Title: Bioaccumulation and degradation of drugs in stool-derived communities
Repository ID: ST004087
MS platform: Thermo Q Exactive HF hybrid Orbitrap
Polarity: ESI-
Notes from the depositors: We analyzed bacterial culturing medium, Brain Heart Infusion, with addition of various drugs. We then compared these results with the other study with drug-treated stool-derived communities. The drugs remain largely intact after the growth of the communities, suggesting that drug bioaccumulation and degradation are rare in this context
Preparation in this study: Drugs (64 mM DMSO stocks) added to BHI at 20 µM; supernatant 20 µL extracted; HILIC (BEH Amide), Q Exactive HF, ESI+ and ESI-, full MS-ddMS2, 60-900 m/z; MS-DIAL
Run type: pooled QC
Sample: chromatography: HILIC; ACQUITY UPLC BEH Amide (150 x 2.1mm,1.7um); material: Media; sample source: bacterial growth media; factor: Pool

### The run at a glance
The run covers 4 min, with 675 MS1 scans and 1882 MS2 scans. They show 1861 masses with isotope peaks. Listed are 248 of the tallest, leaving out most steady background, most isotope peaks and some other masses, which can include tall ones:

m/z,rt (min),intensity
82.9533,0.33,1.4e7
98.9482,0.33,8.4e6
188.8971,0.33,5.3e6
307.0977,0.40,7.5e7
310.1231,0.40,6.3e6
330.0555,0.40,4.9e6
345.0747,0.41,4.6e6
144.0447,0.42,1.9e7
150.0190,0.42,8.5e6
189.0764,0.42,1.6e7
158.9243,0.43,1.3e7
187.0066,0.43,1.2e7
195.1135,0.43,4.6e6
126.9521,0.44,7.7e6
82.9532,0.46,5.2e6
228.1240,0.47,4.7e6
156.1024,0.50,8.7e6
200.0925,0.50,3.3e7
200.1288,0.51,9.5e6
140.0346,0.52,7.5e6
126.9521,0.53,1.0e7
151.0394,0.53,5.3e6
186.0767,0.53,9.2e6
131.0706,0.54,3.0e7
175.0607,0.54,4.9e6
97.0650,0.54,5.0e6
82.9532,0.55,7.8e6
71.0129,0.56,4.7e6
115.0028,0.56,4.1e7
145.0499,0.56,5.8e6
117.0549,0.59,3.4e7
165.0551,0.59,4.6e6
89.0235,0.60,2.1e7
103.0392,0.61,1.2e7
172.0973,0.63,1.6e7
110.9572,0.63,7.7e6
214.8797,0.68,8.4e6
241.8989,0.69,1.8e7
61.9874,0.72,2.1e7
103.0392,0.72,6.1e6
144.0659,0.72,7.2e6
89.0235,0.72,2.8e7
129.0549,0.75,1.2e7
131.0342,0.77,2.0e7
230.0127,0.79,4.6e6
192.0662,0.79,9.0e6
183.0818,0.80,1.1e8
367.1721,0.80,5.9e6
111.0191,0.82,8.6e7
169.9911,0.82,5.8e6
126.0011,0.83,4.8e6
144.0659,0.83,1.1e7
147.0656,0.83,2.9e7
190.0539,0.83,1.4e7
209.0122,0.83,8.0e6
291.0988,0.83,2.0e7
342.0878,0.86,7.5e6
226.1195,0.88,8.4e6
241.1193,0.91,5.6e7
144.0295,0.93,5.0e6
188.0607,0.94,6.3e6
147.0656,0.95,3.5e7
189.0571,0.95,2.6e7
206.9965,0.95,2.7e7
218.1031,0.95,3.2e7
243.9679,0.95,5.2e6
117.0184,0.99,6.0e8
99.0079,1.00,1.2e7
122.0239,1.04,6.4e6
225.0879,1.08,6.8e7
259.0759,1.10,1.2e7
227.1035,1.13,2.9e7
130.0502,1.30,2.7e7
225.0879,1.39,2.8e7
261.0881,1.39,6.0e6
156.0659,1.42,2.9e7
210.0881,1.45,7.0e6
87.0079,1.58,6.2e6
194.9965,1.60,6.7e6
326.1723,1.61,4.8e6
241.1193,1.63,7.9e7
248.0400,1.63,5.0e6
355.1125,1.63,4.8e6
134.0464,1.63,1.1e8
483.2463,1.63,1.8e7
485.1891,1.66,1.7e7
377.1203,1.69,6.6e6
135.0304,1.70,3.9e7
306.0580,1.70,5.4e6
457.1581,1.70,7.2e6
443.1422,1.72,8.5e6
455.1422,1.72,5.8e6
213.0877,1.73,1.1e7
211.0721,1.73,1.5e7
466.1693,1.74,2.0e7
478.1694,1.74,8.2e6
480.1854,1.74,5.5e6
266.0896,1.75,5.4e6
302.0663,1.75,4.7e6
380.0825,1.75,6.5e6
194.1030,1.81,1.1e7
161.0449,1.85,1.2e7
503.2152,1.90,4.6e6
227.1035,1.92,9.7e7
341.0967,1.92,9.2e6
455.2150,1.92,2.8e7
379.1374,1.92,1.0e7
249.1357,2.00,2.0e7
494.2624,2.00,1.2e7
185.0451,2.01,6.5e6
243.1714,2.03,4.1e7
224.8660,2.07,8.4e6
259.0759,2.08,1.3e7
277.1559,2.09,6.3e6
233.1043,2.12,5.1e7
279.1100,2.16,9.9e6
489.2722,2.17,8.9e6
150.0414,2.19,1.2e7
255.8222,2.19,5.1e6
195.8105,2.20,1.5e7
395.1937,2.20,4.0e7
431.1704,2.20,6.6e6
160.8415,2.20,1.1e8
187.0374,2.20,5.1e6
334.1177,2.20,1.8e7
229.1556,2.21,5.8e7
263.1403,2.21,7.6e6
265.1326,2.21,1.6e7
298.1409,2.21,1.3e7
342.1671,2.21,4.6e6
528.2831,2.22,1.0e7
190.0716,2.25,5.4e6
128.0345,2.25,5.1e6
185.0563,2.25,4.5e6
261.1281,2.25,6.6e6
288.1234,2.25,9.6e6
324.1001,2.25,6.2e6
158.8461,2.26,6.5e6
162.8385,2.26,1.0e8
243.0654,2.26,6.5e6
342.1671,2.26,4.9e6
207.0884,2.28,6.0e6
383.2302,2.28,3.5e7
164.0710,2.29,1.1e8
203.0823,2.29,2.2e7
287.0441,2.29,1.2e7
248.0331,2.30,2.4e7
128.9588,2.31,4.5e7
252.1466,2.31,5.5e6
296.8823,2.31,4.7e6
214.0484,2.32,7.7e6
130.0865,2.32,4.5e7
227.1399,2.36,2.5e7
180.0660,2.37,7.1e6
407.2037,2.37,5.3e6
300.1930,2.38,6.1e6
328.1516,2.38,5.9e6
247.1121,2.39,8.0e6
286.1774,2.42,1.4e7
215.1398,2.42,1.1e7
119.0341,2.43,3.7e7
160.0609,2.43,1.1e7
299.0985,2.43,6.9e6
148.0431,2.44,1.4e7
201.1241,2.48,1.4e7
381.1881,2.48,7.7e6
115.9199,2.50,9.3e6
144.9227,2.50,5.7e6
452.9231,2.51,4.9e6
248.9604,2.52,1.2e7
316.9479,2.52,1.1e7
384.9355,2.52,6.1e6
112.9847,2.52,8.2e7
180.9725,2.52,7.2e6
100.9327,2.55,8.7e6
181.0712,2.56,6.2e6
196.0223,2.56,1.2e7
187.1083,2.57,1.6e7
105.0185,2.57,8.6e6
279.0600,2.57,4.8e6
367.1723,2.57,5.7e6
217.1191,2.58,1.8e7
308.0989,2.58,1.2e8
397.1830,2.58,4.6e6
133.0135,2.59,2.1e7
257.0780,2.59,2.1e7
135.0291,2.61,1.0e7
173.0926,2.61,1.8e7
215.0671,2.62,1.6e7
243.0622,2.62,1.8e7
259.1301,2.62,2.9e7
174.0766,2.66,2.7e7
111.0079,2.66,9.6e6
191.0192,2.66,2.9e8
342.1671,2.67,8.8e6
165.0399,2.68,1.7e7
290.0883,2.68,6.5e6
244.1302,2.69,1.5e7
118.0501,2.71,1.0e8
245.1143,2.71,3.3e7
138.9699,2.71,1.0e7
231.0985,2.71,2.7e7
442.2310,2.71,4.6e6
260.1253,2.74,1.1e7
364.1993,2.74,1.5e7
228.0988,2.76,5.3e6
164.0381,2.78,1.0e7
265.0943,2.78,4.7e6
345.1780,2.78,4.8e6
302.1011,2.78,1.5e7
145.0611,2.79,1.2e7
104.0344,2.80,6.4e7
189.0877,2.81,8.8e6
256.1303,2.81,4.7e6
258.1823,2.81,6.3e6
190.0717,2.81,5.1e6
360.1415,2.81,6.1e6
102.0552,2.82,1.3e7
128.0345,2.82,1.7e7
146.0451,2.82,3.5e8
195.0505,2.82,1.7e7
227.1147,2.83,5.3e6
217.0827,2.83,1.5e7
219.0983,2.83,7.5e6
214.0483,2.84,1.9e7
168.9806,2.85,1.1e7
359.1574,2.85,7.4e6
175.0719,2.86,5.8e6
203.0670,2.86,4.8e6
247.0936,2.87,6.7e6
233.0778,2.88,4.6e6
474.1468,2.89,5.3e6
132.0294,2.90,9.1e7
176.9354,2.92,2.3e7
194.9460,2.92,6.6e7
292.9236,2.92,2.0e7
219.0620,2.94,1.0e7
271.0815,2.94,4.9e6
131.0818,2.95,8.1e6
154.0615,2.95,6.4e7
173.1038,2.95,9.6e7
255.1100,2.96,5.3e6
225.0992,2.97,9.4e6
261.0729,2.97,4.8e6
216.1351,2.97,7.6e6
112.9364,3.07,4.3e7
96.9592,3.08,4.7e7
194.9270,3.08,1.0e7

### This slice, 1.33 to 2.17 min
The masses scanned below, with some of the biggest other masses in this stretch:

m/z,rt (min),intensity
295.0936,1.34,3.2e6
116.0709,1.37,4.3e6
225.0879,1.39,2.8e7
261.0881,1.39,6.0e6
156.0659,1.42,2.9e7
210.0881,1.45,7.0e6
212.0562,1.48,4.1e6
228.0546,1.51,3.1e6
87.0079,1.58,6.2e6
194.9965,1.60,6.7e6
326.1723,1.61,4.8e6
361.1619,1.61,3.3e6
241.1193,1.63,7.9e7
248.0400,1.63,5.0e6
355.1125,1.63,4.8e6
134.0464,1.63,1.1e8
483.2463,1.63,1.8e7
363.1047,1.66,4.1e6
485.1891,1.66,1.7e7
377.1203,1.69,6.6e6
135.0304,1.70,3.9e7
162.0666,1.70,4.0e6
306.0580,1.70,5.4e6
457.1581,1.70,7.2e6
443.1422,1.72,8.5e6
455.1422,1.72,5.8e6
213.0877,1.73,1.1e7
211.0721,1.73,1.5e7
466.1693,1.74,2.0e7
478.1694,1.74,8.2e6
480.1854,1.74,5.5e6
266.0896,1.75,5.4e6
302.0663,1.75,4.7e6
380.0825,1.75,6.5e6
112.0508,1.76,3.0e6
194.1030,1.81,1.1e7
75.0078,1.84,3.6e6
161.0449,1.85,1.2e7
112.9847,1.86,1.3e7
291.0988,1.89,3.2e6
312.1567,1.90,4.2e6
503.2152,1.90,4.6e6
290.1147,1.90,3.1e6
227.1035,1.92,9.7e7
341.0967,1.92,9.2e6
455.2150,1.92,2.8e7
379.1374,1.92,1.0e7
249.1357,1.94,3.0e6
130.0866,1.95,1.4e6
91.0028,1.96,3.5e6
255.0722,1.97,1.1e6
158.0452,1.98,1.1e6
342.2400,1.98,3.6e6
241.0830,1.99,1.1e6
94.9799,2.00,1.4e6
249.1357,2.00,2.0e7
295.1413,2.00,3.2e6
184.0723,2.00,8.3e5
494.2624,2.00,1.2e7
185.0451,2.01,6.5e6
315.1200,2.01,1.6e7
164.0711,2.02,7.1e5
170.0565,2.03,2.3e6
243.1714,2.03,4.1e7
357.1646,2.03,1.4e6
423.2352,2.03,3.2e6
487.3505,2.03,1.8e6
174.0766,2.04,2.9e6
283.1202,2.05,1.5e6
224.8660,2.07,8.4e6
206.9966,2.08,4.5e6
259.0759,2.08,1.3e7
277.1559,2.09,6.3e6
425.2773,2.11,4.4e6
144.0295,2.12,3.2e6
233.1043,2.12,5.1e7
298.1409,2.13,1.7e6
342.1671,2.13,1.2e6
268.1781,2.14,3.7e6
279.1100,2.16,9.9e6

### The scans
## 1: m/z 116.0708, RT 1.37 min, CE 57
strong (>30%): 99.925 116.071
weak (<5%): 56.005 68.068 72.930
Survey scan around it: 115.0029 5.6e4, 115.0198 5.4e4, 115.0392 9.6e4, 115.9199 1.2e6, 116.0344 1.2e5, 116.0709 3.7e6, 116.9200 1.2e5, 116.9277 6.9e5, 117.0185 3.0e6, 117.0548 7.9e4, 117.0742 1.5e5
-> Composition C5H10NO2-; not identified further. This scan alone may not settle the call.

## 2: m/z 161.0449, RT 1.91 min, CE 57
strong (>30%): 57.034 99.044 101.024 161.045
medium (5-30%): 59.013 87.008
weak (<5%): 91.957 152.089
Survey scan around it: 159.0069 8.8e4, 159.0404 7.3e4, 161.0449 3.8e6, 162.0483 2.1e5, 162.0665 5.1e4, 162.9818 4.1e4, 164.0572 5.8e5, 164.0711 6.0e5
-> Composition C6H9O5-; not identified further. Confidence 1.00. Class: Fatty Acyls.
Peak assignments:
- 57.034 C3H5O-
- 59.013 C2H3O2-
- 87.008 C3H3O3- (loss of C3H6O2)
- 99.044 C5H7O2- (loss of CH2O3)
- 101.024 C4H5O3- (loss of C2H4O2)
- 161.045 C6H9O5- precursor

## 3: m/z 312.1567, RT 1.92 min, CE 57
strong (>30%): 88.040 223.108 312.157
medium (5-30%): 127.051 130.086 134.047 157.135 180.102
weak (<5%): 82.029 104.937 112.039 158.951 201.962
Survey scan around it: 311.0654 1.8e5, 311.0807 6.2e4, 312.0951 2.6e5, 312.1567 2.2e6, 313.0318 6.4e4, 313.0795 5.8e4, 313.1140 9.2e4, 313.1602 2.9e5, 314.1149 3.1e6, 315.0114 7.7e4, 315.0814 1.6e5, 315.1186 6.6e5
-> Composition C14H22N3O5-; not identified further. Confidence 0.99.
Peak assignments:
- 82.029 C4H4NO-
- 88.040 C3H6NO2-
- 112.039 C5H6NO2-
- 127.051 C5H7N2O2-
- 130.086 C6H12NO2-
- 157.135 C8H17N2O-
- 180.102 C10H14NO2-
- 223.108 C11H15N2O3- (loss of C3H7NO2)
- 312.157 C14H22N3O5- precursor

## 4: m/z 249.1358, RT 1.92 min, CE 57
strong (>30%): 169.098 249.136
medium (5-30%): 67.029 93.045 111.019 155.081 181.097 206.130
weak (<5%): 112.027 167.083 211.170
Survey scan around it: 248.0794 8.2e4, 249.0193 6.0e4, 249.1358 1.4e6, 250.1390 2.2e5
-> Composition C12H17N4O2-; not identified further. Confidence 1.00. Class: Carboxylic acids and derivatives.
Peak assignments:
- 67.029 C3H3N2-
- 93.045 C5H5N2-
- 111.019 C4H3N2O2-
- 155.081 C7H11N2O2- (loss of C5H6N2)
- 169.098 C8H13N2O2- (loss of C4H4N2)
- 181.097 C9H13N2O2- (loss of C3H4N2)
- 206.130 C11H16N3O- (loss of HNCO)
- 249.136 C12H17N4O2- precursor

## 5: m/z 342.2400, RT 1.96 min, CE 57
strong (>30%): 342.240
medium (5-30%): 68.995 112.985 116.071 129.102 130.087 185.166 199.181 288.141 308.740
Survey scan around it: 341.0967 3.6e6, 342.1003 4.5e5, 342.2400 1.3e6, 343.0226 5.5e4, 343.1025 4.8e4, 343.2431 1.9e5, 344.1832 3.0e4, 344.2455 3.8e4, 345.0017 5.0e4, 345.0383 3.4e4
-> Likely formula C17H33N3O4 ([M-H]-, ion C17H32N3O4-). Confidence 0.89.
Peak assignments:
- 116.071 C5H10NO2-
- 129.102 C6H13N2O-
- 130.087 C6H12NO2-
- 185.166 C10H21N2O-
- 199.181 C11H23N2O-
- 342.240 C17H32N3O4- precursor

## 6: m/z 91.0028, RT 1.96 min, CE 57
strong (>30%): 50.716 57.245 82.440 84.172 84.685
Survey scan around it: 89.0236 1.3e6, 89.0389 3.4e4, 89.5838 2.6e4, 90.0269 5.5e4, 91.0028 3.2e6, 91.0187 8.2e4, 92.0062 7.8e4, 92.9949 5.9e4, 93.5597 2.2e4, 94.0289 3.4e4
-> Reads as inorganic or metal-containing ion. This scan alone may not settle the call. Confidence 0.78.

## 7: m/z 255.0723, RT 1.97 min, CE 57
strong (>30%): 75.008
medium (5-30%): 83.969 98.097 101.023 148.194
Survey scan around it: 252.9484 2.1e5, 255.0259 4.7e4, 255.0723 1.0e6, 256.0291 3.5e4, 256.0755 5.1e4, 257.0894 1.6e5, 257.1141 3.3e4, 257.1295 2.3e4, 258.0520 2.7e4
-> Composition C8H15O9-; not identified further. Confidence 0.92.
Peak assignments:
- 75.008 C2H3O3-
- 101.023 C4H5O3-

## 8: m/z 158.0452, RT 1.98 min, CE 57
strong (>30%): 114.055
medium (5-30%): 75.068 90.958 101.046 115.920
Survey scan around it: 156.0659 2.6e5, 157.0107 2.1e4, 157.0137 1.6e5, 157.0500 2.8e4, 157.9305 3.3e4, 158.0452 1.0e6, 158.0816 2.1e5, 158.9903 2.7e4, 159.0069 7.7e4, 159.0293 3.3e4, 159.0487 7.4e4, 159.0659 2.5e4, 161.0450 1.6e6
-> Likely formula C6H9NO4 ([M-H]-, ion C6H8NO4-). Confidence 0.78.
Structure candidates for C6H9NO4 [M-H]-, most likely first:
- CCG-IV, NC(C(=O)O)C1CC1C(=O)O 0.11
- 2-carbamoyl-3,3-dimethyloxirane-2-carboxylic acid, CC1(C)OC1(C(N)=O)C(=O)O 0.03
- none of these 0.86
Peak assignments:
- 114.055 C5H8NO2- (loss of CO2)

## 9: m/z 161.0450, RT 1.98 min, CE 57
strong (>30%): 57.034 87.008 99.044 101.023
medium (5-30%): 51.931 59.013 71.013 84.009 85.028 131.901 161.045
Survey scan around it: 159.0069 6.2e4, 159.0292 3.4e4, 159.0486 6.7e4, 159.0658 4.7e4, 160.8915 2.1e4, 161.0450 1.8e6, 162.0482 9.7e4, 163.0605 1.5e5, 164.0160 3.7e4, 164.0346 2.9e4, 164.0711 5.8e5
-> Composition C6H9O5-; not identified further. Confidence 1.00.
Peak assignments:
- 57.034 C3H5O-
- 59.013 C2H3O2-
- 71.013 C3H3O2- (loss of C3H6O3)
- 85.028 C4H5O2- (loss of C2H4O3)
- 87.008 C3H3O3- (loss of C3H6O2)
- 99.044 C5H7O2- (loss of CH2O3)
- 101.023 C4H5O3- (loss of C2H4O2)
- 161.045 C6H9O5- precursor

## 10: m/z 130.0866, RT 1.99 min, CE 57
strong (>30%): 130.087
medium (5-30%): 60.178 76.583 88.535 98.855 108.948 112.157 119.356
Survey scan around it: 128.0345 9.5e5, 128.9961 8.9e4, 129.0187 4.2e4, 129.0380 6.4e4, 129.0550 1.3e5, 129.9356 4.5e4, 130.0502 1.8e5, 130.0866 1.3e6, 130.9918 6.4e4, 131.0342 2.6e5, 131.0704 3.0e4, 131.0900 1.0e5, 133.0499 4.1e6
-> Ion formula probably C6H12NO2-. This scan alone may not settle the call.

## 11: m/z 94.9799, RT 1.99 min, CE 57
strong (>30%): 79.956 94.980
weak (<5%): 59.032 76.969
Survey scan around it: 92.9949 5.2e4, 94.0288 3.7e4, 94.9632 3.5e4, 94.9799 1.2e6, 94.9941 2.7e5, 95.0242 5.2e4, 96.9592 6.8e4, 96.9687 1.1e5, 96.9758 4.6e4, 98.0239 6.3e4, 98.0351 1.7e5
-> Ion formula probably CH3O3S-. Confidence 0.54.
Structure candidates for CH4O3S [M-H]-, most likely first:
- Methanesulfonic acid, CS(=O)(=O)O 0.49
- none of these 0.51

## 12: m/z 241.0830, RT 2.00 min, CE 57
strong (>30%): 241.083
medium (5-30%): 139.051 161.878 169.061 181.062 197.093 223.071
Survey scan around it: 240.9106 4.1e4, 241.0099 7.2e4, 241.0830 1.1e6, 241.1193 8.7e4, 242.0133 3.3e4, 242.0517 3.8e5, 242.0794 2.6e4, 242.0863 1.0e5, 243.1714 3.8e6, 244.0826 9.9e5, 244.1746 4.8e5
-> Ion formula probably C10H13N2O5-. Confidence 0.73.
Peak assignments:
- 139.051 C6H7N2O2-
- 169.061 C7H9N2O3- (loss of C3H4O2)
- 181.062 C8H9N2O3- (loss of C2H4O2)
- 197.093 C9H13N2O3- (loss of CO2)
- 223.071 C10H11N2O4- (loss of H2O)
- 241.083 C10H13N2O5- precursor

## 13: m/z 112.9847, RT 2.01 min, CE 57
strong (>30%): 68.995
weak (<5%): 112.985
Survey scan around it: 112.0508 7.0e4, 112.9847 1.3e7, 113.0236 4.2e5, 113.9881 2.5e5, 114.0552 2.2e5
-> Likely Trifluoroacetic acid, O=C(O)C(F)(F)F (C2HF3O2, [M-H]-). Confidence 0.77. Class: Carboxylic acids and derivatives. This scan alone may not settle the call.
Structure candidates for C2HF3O2 [M-H]-, most likely first:
- Trifluoroacetic acid, O=C(O)C(F)(F)F 0.77
- none of these 0.23
Peak assignments:
- 68.995 CF3- (loss of CO2)
- 112.985 C2F3O2- precursor

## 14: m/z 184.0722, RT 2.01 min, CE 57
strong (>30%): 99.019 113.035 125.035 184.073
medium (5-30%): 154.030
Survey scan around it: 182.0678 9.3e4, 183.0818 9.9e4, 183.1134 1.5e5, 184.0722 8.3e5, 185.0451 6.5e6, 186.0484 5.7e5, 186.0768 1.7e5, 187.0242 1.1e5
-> Likely formula C7H11N3O3 ([M-H]-, ion C7H10N3O3-). Confidence 0.96. Class: Carboxylic acids and derivatives.
Structure candidates for C7H11N3O3 [M-H]-, most likely first:
- 3-[(2S)-3,6-dioxopiperazin-2-yl]propanamide, NC(=O)CCC1NC(=O)CNC1=O (in silico) 0.15
- 2-(5-methyl-3,6-dioxopiperazin-2-yl)acetamide, CC1NC(=O)C(CC(N)=O)NC1=O 0.03
- none of these 0.82
Peak assignments:
- 99.019 C3H3N2O2- (loss of C4H7NO)
- 113.035 C4H5N2O2- (loss of C3H5NO)
- 125.035 C5H5N2O2- (loss of C2H5NO)
- 184.073 C7H10N3O3- precursor

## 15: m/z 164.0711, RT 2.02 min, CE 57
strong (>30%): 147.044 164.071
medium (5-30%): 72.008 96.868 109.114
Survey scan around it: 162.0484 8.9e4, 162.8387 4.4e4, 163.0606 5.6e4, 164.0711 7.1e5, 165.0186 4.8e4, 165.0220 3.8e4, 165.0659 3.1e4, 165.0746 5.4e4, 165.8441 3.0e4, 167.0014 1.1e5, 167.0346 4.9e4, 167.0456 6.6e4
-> Likely formula C9H11NO2 ([M-H]-, ion C9H10NO2-). Confidence 0.95.
Peak assignments:
- 72.008 C2H2NO2- (loss of C7H8)
- 147.044 C9H7O2- (loss of NH3)
- 164.071 C9H10NO2- precursor

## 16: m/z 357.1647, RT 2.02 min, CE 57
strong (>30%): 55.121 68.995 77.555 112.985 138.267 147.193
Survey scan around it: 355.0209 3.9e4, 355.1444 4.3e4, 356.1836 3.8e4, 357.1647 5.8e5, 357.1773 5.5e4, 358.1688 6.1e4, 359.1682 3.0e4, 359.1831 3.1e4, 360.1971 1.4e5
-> Composition C14H24F3N2O5-; not identified further. Confidence 0.98. Class: Carboxylic acids and derivatives. This ion alone may not settle the call.
Peak assignments:
- 68.995 CF3-
- 112.985 C2F3O2-

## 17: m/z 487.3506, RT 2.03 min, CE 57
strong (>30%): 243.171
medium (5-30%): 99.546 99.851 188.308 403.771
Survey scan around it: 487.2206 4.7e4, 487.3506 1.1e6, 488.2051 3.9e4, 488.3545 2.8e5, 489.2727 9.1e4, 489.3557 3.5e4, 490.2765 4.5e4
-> Composition C24H47N4O6-; not identified further. This ion alone may not settle the call. Much of the strong signal is not assigned to this ion.

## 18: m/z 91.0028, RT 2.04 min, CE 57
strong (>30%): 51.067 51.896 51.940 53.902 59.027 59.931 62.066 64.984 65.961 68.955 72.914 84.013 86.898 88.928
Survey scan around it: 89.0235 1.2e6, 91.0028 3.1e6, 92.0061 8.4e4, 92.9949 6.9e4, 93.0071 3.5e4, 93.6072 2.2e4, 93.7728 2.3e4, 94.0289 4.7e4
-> Reads as inorganic or metal-containing ion. Confidence 0.65.

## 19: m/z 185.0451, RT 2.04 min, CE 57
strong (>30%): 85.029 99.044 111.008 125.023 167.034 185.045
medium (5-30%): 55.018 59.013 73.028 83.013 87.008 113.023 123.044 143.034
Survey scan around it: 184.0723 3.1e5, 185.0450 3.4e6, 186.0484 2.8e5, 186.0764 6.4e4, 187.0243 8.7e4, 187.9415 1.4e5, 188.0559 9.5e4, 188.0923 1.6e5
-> Ion formula probably C8H9O5-. The call may need more than this one scan. Confidence 0.56.
Peak assignments:
- 55.018 C3H3O-
- 59.013 C2H3O2-
- 73.028 C3H5O2-
- 83.013 C4H3O2-
- 85.029 C4H5O2-
- 87.008 C3H3O3- (loss of C5H6O2)
- 99.044 C5H7O2- (loss of C3H2O3)
- 111.008 C5H3O3- (loss of C3H6O2)
- 113.023 C5H5O3- (loss of C3H4O2)
- 123.044 C7H7O2- (loss of CH2O3)
- 125.023 C6H5O3- (loss of C2H4O2)
- 143.034 C6H7O4- (loss of C2H2O)
- 167.034 C8H7O4- (loss of H2O)
- 185.045 C8H9O5- precursor

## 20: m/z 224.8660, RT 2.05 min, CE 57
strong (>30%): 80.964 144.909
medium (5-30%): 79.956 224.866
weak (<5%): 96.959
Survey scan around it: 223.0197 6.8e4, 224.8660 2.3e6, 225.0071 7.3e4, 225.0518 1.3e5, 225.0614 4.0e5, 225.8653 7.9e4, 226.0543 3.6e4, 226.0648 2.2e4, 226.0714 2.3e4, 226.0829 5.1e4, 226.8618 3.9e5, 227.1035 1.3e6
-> Reads as inorganic or metal-containing ion. Confidence 0.80.

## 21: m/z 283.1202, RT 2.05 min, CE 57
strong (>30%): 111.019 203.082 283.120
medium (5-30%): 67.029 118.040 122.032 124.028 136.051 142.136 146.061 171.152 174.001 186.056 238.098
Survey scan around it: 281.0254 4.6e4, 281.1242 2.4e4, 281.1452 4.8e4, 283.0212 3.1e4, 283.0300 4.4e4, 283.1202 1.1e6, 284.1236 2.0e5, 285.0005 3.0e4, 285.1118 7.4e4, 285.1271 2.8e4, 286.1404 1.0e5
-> Likely CYCLO(-HIS-PHE), O=C1NC(Cc2cnc[nH]2)C(=O)NC1Cc1ccccc1 or a close isomer (C15H16N4O2, [M-H]-). Confidence 0.73. Class: Carboxylic acids and derivatives.
Peak assignments:
- 67.029 C3H3N2-
- 111.019 C4H3N2O2-
- 118.040 C6H4N3-
- 136.051 C6H6N3O-
- 146.061 C9H8NO-
- 186.056 C11H8NO2- (loss of C4H7N3)
- 203.082 C11H11N2O2- (loss of C4H4N2)
- 238.098 C14H12N3O- (loss of CH3NO)
- 283.120 C15H15N4O2- precursor

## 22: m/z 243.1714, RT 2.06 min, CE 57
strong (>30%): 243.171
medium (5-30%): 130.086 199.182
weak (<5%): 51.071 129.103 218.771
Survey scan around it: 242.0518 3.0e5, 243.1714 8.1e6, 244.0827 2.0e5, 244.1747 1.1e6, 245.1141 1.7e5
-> Likely formula C12H24N2O3 ([M-H]-, ion C12H23N2O3-). Confidence 0.99. Class: Carboxylic acids and derivatives.
Peak assignments:
- 129.103 C6H13N2O-
- 130.086 C6H12NO2-
- 199.182 C11H23N2O- (loss of CO2)
- 243.171 C12H23N2O3- precursor

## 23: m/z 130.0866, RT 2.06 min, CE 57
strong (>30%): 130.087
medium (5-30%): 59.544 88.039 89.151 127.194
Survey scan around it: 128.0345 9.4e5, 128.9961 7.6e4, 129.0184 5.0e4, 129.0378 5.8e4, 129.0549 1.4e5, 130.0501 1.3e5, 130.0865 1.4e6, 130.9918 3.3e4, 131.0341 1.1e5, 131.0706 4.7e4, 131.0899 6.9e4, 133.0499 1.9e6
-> Composition C6H12NO2-; not identified further. This scan alone may not settle the call.

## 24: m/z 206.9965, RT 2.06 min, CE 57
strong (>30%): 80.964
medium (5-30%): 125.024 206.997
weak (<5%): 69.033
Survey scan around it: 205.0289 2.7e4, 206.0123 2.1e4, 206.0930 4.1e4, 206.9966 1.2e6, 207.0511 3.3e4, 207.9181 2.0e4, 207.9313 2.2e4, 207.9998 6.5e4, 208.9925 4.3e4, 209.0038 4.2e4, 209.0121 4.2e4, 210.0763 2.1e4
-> Composition C6H7O6S-; not identified further. Confidence 1.00.
Peak assignments:
- 80.964 HO3S-
- 125.024 C6H5O3- (loss of H2O3S)
- 206.997 C6H7O6S- precursor

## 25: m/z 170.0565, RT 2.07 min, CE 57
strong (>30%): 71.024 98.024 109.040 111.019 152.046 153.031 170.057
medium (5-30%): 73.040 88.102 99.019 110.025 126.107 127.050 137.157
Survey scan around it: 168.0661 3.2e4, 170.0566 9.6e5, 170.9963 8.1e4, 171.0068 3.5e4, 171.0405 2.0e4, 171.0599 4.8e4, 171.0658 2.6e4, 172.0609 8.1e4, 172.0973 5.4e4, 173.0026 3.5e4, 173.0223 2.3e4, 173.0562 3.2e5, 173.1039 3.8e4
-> Composition C6H8N3O3-; not identified further. Confidence 1.00. Class: Carboxylic acids and derivatives.
Peak assignments:
- 71.024 C2H3N2O- (loss of C4H5NO2)
- 73.040 C2H5N2O- (loss of C4H3NO2)
- 98.024 C4H4NO2- (loss of C2H4N2O)
- 99.019 C3H3N2O2- (loss of C3H5NO)
- 109.040 C5H5N2O- (loss of CH3NO2)
- 110.025 C5H4NO2- (loss of CH4N2O)
- 111.019 C4H3N2O2- (loss of C2H5NO)
- 127.050 C5H7N2O2- (loss of HNCO)
- 152.046 C6H6N3O2- (loss of H2O)
- 153.031 C6H5N2O3- (loss of NH3)
- 170.057 C6H8N3O3- precursor

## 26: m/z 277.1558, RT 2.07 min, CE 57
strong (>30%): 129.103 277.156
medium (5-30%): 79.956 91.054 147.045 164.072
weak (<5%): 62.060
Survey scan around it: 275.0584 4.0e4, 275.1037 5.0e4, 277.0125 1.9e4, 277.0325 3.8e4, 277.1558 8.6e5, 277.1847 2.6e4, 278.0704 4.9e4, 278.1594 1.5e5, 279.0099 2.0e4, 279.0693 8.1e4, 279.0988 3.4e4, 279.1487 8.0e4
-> H-Ile-Phe, CCC(C)C(N)C(=O)NC(Cc1ccccc1)C(=O)O or a close isomer (C15H22N2O3, [M-H]-). Confidence 0.96. Class: Carboxylic acids and derivatives.
Peak assignments:
- 62.060 C2H8NO-
- 91.054 C7H7-
- 129.103 C6H13N2O-
- 147.045 C9H7O2-
- 164.072 C9H10NO2-
- 277.156 C15H21N2O3- precursor

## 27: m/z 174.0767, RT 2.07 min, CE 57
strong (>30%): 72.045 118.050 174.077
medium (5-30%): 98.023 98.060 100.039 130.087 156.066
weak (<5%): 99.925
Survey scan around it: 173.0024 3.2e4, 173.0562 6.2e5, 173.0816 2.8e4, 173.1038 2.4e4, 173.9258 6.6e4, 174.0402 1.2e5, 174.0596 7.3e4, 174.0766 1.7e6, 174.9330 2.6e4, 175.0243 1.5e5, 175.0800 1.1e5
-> Composition C7H12NO4-; not identified further. Confidence 1.00. Class: Carboxylic acids and derivatives.
Peak assignments:
- 72.045 C3H6NO-
- 98.023 C4H4NO2- (loss of C3H8O2)
- 98.060 C5H8NO- (loss of C2H4O3)
- 100.039 C4H6NO2- (loss of C3H6O2)
- 118.050 C4H8NO3- (loss of C3H4O)
- 130.087 C6H12NO2- (loss of CO2)
- 156.066 C7H10NO3- (loss of H2O)
- 174.077 C7H12NO4- precursor

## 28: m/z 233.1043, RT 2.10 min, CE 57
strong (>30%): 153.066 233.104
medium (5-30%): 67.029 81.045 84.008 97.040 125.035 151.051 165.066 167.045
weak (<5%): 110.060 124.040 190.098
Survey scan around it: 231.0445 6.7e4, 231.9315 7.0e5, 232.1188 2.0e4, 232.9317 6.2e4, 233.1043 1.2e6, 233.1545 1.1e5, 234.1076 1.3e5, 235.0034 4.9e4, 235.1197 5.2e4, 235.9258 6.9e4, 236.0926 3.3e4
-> Cyclo(his-pro), C11H14N4O2, [M-H]-, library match (level 2). SMILES O=C1NC(Cc2cnc[nH]2)C(=O)N2CCCC12. Class: Organic acids and derivatives > Carboxylic acids and derivatives.
Peak assignments:
- 67.029 C3H3N2-
- 81.045 C4H5N2-
- 84.008 C3H2NO2-
- 97.040 C4H5N2O-
- 125.035 C5H5N2O2-
- 151.051 C7H7N2O2- (loss of C4H6N2)
- 153.066 C7H9N2O2- (loss of C4H4N2)
- 165.066 C8H9N2O2- (loss of C3H4N2)
- 190.098 C10H12N3O- (loss of HNCO)
- 233.104 C11H13N4O2- precursor

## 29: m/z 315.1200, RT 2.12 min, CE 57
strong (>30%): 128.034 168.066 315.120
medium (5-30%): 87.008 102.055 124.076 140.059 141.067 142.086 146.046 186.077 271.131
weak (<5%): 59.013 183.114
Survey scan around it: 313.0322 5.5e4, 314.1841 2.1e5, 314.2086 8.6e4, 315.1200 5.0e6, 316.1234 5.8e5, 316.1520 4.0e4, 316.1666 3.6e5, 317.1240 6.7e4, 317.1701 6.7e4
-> Composition C13H19N2O7-; not identified further. Confidence 1.00. Class: Carboxylic acids and derivatives.
Peak assignments:
- 59.013 C2H3O2-
- 87.008 C3H3O3-
- 102.055 C4H8NO2-
- 124.076 C7H10NO-
- 128.034 C5H6NO3-
- 141.067 C6H9N2O2-
- 142.086 C7H12NO2-
- 146.046 C5H8NO4-
- 168.066 C8H10NO3-
- 183.114 C9H15N2O2-
- 186.077 C8H12NO4-
- 315.120 C13H19N2O7- precursor

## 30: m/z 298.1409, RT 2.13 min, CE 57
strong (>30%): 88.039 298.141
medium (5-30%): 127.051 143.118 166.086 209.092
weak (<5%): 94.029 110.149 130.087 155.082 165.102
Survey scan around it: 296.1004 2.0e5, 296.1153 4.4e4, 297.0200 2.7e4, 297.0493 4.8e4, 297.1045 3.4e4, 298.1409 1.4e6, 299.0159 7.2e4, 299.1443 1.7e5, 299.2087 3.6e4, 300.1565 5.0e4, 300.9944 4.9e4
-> Composition C13H20N3O5-; not identified further. Confidence 1.00.
Peak assignments:
- 88.039 C3H6NO2-
- 94.029 C5H4NO-
- 127.051 C5H7N2O2-
- 130.087 C6H12NO2-
- 143.118 C7H15N2O-
- 155.082 C7H11N2O2-
- 165.102 C9H13N2O-
- 166.086 C9H12NO2-
- 209.092 C10H13N2O3- (loss of C3H7NO2)
- 298.141 C13H20N3O5- precursor

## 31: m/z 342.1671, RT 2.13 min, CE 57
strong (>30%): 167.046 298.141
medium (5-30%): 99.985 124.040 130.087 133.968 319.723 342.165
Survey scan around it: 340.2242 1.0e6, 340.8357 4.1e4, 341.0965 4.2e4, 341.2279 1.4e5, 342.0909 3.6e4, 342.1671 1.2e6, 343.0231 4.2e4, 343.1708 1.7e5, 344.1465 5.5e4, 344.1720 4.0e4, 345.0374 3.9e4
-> Likely formula C15H25N3O6 ([M-H]-, ion C15H24N3O6-). Confidence 0.96.
Structure candidates for C15H25N3O6 [M-H]-, most likely first:
- CCC(C)C(NC(=O)C(NC(=O)C1CCC(=O)N1)C(C)O)C(=O)O (in silico) 0.06
- CC(C)CC(NC(=O)C(NC(=O)C1CCC(=O)N1)C(C)O)C(=O)O (in silico) 0.05
- none of these 0.89
Peak assignments:
- 124.040 C6H6NO2-
- 130.087 C6H12NO2-
- 167.046 C7H7N2O3-
- 298.141 C13H20N3O5- (loss of C2H4O)
- 342.165 C15H24N3O6- precursor

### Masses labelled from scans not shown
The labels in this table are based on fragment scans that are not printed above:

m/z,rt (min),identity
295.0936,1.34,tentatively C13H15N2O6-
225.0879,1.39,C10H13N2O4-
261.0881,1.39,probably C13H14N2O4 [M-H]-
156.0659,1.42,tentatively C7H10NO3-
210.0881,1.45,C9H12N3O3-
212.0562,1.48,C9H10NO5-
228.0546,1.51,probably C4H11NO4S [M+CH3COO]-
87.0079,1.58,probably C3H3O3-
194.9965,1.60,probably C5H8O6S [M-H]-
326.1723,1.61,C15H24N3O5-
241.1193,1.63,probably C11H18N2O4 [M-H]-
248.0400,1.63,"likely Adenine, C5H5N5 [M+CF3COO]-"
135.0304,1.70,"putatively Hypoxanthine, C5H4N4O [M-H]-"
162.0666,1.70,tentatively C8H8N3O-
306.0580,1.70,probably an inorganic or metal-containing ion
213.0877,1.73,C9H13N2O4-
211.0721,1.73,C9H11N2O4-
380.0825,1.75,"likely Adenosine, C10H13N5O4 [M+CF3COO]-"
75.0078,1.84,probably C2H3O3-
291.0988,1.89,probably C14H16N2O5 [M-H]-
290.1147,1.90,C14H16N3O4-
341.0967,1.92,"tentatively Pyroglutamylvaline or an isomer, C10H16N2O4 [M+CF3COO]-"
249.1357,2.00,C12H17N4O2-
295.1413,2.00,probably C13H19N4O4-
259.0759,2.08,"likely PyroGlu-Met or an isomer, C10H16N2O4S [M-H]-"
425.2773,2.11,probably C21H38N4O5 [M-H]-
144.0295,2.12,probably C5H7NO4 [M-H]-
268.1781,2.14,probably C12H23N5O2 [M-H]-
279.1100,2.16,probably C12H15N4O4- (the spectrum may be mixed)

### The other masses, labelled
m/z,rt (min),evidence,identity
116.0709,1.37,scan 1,probably C5H10NO2-
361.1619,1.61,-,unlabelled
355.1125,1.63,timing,probably [M+CF3COO]- of the molecule that gives 241.1193 (C11H18N2O4)
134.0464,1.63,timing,probably [M-H]- of the molecule that gives 248.0400 (likely Adenine)
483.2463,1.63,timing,probably [2M-H]- of the molecule that gives 241.1193 (C11H18N2O4)
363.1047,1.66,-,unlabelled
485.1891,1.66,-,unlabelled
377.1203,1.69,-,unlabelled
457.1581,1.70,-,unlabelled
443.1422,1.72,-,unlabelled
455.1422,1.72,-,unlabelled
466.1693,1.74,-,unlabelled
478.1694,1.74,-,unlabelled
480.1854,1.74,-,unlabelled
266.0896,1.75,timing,probably [M-H]- of the molecule that gives 380.0825 (likely Adenosine)
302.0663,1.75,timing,probably [M+Cl]- of the molecule that gives 380.0825 (likely Adenosine)
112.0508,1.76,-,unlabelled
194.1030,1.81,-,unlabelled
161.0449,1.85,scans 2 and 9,C6H9O5-
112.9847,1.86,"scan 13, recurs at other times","likely Trifluoroacetic acid, C2HF3O2 [M-H]-, usually a lab contaminant (perhaps background, or a peak's tail)"
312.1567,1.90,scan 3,C14H22N3O5-
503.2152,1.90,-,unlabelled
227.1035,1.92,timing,probably [M-H]- of the molecule that gives 341.0967 (tentatively Pyroglutamylvaline or an isomer)
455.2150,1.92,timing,probably [2M-H]- of the molecule that gives 341.0967 (tentatively Pyroglutamylvaline or an isomer)
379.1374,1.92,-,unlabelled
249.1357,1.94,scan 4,C12H17N4O2-
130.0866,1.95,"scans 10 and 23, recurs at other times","tentatively C6H12NO2- (perhaps background, or a peak's tail)"
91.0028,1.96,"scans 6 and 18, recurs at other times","probably an inorganic or metal-containing ion (perhaps background, or a peak's tail)"
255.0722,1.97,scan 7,C8H15O9-
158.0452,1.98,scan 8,probably C6H9NO4 [M-H]-
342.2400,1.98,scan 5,probably C17H33N3O4 [M-H]-
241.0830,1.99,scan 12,tentatively C10H13N2O5-
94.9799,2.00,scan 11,tentatively CH3O3S-
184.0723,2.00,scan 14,probably C7H11N3O3 [M-H]-
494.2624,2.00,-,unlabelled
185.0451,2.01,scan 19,tentatively C8H9O5-
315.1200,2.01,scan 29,C13H19N2O7-
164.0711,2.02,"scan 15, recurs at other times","probably C9H11NO2 [M-H]- (perhaps background, or a peak's tail)"
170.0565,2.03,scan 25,C6H8N3O3-
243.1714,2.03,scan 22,probably C12H24N2O3 [M-H]-
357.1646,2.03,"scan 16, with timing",probably [M+CF3COO]- of the molecule that gives 243.1714 (C12H24N2O3)
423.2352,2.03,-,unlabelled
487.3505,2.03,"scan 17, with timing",probably [2M-H]- of the molecule that gives 243.1714 (C12H24N2O3)
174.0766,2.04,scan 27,C7H12NO4-
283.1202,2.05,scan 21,"likely CYCLO(-HIS-PHE) or an isomer, C15H16N4O2 [M-H]-"
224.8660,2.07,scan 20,probably an inorganic or metal-containing ion
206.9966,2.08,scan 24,C6H7O6S-
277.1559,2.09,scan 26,"H-Ile-Phe or an isomer, C15H22N2O3 [M-H]-"
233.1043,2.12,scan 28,"putatively Cyclo(his-pro), C11H14N4O2 [M-H]-"
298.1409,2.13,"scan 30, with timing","C13H20N3O5-, probably an in-source fragment of the molecule that gives 342.1671 (C15H25N3O6)"
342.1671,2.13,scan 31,probably C15H25N3O6 [M-H]-

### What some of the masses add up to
- At 1.63 min, 2 masses probably come from one molecule, likely Adenine (C5H5N5): 248.0400 [M+CF3COO]- and 134.0464 [M-H]-.
- At 1.63 min, 3 masses probably come from one molecule, C11H18N2O4: 241.1193 [M-H]-, 355.1125 [M+CF3COO]- and 483.2463 [2M-H]-.
- At 1.75 min, 3 masses probably come from one molecule, likely Adenosine (C10H13N5O4): 380.0825 [M+CF3COO]-, 266.0896 [M-H]- and 302.0663 [M+Cl]-.
- At 1.92 min, 3 masses probably come from one molecule, tentatively Pyroglutamylvaline or an isomer (C10H16N2O4): 341.0967 [M+CF3COO]-, 227.1035 [M-H]- and 455.2150 [2M-H]-.
- At 2.03 min, 3 masses probably come from one molecule, C12H24N2O3: 243.1714 [M-H]-, 357.1646 [M+CF3COO]- and 487.3505 [2M-H]-.
- At 2.13 min, 2 masses probably come from one molecule, C15H25N3O6: 342.1671 [M-H]- and 298.1409 fragment.